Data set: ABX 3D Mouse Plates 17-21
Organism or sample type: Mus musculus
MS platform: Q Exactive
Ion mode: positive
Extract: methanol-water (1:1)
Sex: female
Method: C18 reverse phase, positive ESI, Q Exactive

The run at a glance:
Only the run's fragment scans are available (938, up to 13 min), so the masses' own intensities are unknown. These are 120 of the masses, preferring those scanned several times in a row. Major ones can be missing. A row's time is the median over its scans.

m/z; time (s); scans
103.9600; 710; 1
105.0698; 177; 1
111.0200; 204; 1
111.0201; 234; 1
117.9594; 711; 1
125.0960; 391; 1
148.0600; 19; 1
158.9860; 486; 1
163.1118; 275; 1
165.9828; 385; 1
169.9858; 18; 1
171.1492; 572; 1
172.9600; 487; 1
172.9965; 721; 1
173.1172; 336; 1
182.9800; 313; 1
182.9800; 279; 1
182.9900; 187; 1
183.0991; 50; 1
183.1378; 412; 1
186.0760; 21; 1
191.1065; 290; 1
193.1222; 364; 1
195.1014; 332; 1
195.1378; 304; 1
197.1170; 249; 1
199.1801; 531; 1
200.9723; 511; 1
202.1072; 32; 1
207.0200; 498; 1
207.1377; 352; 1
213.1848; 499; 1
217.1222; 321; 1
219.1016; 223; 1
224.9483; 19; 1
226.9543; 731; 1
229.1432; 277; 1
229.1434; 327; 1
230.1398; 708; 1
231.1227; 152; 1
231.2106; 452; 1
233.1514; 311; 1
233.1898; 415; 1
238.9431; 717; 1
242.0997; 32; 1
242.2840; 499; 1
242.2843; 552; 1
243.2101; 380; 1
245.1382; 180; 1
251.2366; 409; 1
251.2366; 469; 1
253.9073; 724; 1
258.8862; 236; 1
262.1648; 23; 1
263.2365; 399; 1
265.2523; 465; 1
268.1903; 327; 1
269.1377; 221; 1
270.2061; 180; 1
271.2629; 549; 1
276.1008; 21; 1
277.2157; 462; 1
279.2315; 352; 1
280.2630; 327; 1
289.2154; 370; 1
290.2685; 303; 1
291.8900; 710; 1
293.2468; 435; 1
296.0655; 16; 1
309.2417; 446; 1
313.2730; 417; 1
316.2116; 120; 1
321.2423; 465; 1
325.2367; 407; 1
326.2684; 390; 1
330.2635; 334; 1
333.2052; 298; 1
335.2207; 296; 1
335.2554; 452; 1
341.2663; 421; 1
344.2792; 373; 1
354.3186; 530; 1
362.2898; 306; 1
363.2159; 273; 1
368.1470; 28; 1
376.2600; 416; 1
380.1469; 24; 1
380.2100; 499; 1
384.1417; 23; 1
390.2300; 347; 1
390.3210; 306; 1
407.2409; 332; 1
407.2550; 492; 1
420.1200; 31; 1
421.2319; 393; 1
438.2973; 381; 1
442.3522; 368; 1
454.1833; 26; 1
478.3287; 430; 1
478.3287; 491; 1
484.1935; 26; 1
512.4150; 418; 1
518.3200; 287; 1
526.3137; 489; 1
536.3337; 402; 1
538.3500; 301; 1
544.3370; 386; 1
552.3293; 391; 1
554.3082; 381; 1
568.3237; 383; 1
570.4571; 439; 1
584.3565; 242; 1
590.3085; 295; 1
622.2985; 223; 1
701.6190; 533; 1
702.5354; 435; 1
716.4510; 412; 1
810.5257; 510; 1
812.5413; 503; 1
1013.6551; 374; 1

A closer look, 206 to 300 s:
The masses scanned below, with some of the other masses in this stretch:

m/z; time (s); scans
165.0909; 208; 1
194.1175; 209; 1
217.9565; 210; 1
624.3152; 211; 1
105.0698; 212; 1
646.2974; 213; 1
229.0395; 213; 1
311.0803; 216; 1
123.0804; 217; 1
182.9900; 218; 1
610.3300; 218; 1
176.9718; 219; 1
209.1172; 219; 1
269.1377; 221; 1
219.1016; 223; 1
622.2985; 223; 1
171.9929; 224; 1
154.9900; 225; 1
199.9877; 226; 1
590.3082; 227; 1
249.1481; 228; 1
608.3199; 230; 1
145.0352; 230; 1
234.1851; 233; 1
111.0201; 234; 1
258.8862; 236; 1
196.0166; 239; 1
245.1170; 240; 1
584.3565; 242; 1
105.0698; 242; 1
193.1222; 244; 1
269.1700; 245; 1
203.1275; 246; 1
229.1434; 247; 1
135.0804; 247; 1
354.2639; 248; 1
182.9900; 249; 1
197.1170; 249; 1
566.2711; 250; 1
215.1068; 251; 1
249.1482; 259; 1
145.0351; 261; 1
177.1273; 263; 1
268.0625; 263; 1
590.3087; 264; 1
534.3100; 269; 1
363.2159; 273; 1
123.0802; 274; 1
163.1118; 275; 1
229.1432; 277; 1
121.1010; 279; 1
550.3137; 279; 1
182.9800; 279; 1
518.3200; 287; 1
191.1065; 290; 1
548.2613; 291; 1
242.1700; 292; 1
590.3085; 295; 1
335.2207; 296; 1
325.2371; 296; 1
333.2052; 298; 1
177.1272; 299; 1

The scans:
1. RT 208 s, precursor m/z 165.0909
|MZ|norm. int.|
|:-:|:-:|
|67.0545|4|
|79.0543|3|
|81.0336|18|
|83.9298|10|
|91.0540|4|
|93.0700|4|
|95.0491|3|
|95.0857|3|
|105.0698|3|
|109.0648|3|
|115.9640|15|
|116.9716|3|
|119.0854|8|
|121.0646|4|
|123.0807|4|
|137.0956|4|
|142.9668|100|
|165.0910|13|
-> Ion formula C10H13O2+; adduct and structure open. Much of the strong signal is not assigned to this ion.

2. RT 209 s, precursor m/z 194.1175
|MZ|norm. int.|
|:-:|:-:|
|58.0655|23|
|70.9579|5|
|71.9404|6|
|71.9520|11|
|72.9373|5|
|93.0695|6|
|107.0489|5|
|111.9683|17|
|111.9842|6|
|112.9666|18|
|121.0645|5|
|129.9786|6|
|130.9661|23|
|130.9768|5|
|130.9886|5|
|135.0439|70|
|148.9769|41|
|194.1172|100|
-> Tentatively (4-carboxyphenyl)methyl-trimethylazanium, C[N+](C)(C)Cc1ccc(C(=O)O)cc1 (C11H16NO2, [M]+).

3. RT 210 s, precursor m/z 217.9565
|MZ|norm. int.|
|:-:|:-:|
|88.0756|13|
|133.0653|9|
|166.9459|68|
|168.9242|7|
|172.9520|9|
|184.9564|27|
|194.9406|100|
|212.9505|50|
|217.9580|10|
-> Likely inorganic or metal-containing ion. Confidence 0.80.

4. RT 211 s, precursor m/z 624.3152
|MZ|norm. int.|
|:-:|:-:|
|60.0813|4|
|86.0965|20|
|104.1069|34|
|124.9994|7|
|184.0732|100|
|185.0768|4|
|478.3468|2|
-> Best ion formula, uncertain: C28H51NO12P+. Confidence 0.67.
Annotated peaks:
60.0813: C3H10N+
86.0965: C5H12N+
104.1069: C5H14NO+
124.9994: C2H6O4P+
184.0732: C5H15NO4P+

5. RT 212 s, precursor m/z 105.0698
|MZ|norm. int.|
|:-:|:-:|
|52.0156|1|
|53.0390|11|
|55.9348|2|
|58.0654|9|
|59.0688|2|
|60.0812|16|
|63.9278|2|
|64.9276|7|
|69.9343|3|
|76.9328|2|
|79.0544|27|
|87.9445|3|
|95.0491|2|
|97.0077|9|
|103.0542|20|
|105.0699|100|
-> Ion formula C8H9+; adduct and structure open.

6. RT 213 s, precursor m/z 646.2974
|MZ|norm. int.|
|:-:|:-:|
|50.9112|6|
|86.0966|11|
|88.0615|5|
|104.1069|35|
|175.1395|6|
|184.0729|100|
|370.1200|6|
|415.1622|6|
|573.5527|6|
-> Small ions: 104.1069 C5H14NO+, 86.0966 C5H12N+. Commonly read as 104.1069 (choline), though other structures fit.

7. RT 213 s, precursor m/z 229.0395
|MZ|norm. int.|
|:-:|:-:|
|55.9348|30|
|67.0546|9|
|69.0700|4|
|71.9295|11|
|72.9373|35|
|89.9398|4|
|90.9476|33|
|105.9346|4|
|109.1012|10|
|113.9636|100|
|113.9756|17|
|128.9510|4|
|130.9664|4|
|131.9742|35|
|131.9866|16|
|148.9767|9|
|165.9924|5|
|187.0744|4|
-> Likely inorganic or metal-containing ion. Confidence 0.80.

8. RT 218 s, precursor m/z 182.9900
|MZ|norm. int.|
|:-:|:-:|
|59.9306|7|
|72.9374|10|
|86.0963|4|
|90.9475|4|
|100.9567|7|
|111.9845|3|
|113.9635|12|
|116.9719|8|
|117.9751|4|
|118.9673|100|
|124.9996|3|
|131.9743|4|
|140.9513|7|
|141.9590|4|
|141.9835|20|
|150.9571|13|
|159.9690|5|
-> Likely inorganic or metal-containing ion. Confidence 0.80.

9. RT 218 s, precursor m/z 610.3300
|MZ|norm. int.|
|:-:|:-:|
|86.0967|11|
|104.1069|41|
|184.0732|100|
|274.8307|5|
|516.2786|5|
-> Small ions: 104.1069 C5H14NO+, 86.0967 C5H12N+. Commonly read as 104.1069 (choline), though other structures fit. Ranked ion formulas (unconfirmed): C34H48N3O5S+ 0.13.

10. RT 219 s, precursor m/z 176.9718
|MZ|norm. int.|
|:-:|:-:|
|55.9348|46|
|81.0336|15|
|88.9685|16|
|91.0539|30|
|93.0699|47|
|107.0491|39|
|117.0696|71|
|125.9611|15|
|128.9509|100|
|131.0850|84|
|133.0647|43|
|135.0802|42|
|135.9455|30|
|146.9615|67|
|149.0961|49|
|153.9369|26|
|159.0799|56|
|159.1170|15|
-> Likely inorganic or metal-containing ion. This scan alone may not settle the call. Confidence 0.78.

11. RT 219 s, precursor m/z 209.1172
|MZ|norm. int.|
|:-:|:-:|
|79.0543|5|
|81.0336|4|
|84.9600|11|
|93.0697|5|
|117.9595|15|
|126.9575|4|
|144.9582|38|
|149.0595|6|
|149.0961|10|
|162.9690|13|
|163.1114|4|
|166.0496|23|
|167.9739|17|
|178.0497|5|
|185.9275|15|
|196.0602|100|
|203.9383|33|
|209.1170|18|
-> Ion formula C12H17O3+; adduct and structure open. This scan alone may not settle the call. Much of the strong signal is not assigned to this ion.

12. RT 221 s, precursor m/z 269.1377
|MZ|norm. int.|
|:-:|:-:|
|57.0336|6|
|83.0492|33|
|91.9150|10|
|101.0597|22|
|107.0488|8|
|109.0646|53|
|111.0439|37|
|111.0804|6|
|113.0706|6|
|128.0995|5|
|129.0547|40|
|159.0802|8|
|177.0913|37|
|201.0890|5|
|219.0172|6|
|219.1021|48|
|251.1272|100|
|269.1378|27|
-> Best ion formula, uncertain: C14H21O5+. Confidence 0.73.
Annotated peaks:
57.0336: C3H5O+
83.0492: C5H7O+
101.0597: C5H9O2+
107.0488: C7H7O+
109.0646: C7H9O+
111.0439: C6H7O2+
111.0804: C7H11O+
129.0547: C6H9O3+
159.0802: C11H11O+
177.0913: C11H13O2+ loss of C3H8O3
219.1021: C13H15O3+
251.1272: C14H19O4+ loss of H2O
269.1378: C14H21O5+ precursor

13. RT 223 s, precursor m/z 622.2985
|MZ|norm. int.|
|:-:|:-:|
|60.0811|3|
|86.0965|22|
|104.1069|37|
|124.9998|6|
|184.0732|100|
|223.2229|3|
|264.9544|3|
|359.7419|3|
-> Ranked ion formulas (unconfirmed): C33H45NNaO9+ 0.50; C30H49KNO10+ 0.16. The first would be C33H45NO9 as [M+Na]+. Under C33H45NNaO9+: fragment formulas: 104.1069 C5H14NO+, 86.0965 C5H12N+.

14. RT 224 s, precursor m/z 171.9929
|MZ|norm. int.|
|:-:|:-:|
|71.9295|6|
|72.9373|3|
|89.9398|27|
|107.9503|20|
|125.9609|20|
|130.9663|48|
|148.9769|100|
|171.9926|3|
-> Likely inorganic or metal-containing ion. Confidence 0.80.

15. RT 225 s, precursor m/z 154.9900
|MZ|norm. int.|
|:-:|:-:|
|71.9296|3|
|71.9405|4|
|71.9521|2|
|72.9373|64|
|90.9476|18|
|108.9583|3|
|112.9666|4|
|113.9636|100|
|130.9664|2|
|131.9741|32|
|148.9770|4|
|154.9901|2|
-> Likely inorganic or metal-containing ion. Confidence 0.80.

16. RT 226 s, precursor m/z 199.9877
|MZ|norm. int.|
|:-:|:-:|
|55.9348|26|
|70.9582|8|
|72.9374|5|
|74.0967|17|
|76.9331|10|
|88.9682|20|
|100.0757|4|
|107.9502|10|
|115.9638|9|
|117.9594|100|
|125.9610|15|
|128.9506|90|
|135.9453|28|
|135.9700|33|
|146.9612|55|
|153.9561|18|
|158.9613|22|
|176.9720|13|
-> Likely inorganic or metal-containing ion. Confidence 0.80.

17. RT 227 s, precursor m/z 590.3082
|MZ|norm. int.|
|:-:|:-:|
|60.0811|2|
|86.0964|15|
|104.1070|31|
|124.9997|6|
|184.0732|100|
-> Best ion formula, uncertain: C28H49NO10P+. Confidence 0.75.
Annotated peaks:
86.0964: C5H12N+
104.1070: C5H14NO+
124.9997: C2H6O4P+
184.0732: C5H15NO4P+

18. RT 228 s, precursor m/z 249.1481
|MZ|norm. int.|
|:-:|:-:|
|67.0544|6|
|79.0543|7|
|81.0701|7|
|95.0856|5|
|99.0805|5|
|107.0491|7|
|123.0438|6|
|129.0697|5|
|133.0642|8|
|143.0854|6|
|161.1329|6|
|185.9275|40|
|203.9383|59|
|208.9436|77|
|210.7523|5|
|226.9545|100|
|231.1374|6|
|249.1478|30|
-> Best ion formula, uncertain: C15H21O3+. This scan alone may not settle the call. Much of the strong signal is not assigned to this ion.

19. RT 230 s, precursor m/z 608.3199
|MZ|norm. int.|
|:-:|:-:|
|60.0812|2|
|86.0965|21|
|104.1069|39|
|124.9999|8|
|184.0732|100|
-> Small ions: 104.1069 C5H14NO+, 86.0965 C5H12N+. Commonly read as 104.1069 (choline), though other structures fit. Ranked ion formulas (unconfirmed): C28H51NO11P+ 0.32.

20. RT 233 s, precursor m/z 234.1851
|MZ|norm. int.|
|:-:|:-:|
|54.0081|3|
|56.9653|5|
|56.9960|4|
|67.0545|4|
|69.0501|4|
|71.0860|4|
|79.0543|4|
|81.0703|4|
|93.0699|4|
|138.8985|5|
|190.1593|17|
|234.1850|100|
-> Ion formula C15H24NO+; adduct and structure open. Confidence 0.93.
Annotated peaks:
67.0545: C5H7+
71.0860: C5H11+
79.0543: C6H7+
81.0703: C6H9+
93.0699: C7H9+
190.1593: C13H20N+ loss of C2H4O
234.1850: C15H24NO+ precursor

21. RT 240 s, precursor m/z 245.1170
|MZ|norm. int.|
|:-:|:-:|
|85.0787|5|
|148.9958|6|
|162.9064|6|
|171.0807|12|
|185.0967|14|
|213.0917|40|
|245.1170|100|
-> Ion formula C15H17O3+; adduct and structure open. Confidence 1.00.
Annotated peaks:
171.0807: C12H11O+ loss of C3H6O2
185.0967: C13H13O+ loss of C2H4O2
213.0917: C14H13O2+ loss of CH4O
245.1170: C15H17O3+ precursor

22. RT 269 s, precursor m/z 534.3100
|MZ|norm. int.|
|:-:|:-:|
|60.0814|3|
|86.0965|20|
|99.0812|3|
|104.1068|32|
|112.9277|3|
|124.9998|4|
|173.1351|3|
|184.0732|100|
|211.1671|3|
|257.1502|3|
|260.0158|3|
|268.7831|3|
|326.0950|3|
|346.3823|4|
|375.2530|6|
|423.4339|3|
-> Small ions: 104.1068 C5H14NO+, 86.0965 C5H12N+. Commonly read as 104.1068 (choline), though other structures fit.

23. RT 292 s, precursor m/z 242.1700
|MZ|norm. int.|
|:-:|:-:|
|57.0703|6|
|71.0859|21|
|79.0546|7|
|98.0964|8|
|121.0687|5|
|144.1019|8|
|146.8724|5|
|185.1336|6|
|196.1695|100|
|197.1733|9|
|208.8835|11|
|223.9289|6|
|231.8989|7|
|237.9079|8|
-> Small ions: 98.0964 C6H12N+, 79.0546 C6H7+, 71.0859 C5H11+, 57.0703 C4H9+.

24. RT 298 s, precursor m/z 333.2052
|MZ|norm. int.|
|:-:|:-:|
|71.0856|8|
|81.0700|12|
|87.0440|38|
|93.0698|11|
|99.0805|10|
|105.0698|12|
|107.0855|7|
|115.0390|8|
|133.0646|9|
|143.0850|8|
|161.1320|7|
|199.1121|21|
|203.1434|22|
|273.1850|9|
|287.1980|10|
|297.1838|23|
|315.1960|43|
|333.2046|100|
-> Ion formula C20H29O4+; adduct and structure open. Confidence 1.00.
Annotated peaks:
71.0856: C5H11+
81.0700: C6H9+
87.0440: C4H7O2+
93.0698: C7H9+
99.0805: C6H11O+
105.0698: C8H9+
107.0855: C8H11+
115.0390: C5H7O3+
133.0646: C9H9O+
143.0850: C11H11+
161.1320: C12H17+
199.1121: C14H15O+
203.1434: C14H19O+
273.1850: C18H25O2+ loss of C2H4O2
297.1838: C20H25O2+ loss of 2 H2O
315.1960: C20H27O3+ loss of H2O
333.2046: C20H29O4+ precursor

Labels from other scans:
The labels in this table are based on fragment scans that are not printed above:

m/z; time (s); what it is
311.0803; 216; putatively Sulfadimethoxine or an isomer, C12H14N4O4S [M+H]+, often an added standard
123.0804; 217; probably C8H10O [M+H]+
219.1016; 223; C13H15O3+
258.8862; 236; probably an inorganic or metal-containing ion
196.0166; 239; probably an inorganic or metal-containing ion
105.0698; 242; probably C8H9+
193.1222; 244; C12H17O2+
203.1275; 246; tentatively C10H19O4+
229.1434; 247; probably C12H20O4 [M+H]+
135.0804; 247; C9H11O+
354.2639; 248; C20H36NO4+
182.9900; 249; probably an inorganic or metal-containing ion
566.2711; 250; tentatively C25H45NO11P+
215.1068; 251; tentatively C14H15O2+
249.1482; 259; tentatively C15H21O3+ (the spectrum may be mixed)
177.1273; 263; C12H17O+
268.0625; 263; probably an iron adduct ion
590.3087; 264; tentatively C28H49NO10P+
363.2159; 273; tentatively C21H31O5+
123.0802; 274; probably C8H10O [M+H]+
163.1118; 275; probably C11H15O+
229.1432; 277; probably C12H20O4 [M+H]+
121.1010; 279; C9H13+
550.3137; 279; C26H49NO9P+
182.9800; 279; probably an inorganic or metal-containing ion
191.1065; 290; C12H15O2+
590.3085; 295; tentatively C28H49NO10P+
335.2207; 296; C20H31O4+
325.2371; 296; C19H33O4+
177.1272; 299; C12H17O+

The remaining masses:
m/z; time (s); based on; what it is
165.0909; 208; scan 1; probably C10H13O2+ (the spectrum may be mixed)
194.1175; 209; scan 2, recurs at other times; tentatively (4-carboxyphenyl)methyl-trimethylazanium, C11H16NO2 [M]+, usually a lab contaminant (perhaps background, or a peak's tail)
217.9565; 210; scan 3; probably an inorganic or metal-containing ion
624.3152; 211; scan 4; tentatively C28H51NO12P+
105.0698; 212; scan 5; probably C8H9+
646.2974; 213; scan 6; no label
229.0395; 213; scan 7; probably an inorganic or metal-containing ion
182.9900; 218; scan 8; probably an inorganic or metal-containing ion
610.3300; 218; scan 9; no label
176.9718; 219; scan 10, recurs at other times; probably an inorganic or metal-containing ion (perhaps background, or a peak's tail)
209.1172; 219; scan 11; probably C12H17O3+ (the spectrum may be mixed)
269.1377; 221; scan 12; tentatively C14H21O5+
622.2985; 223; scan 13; no label
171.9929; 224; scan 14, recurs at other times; probably an inorganic or metal-containing ion (perhaps background, or a peak's tail)
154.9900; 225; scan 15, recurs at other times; probably an inorganic or metal-containing ion (perhaps background, or a peak's tail)
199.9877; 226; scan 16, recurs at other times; probably an inorganic or metal-containing ion (perhaps background, or a peak's tail)
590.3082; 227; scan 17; tentatively C28H49NO10P+
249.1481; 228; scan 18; tentatively C15H21O3+ (the spectrum may be mixed)
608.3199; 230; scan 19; no label
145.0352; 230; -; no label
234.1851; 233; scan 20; C15H24NO+
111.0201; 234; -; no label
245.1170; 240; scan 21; C15H17O3+
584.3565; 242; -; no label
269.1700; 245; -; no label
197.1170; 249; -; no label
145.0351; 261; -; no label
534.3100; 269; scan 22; no label
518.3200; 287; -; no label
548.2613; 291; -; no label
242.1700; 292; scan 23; no label
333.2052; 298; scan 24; C20H29O4+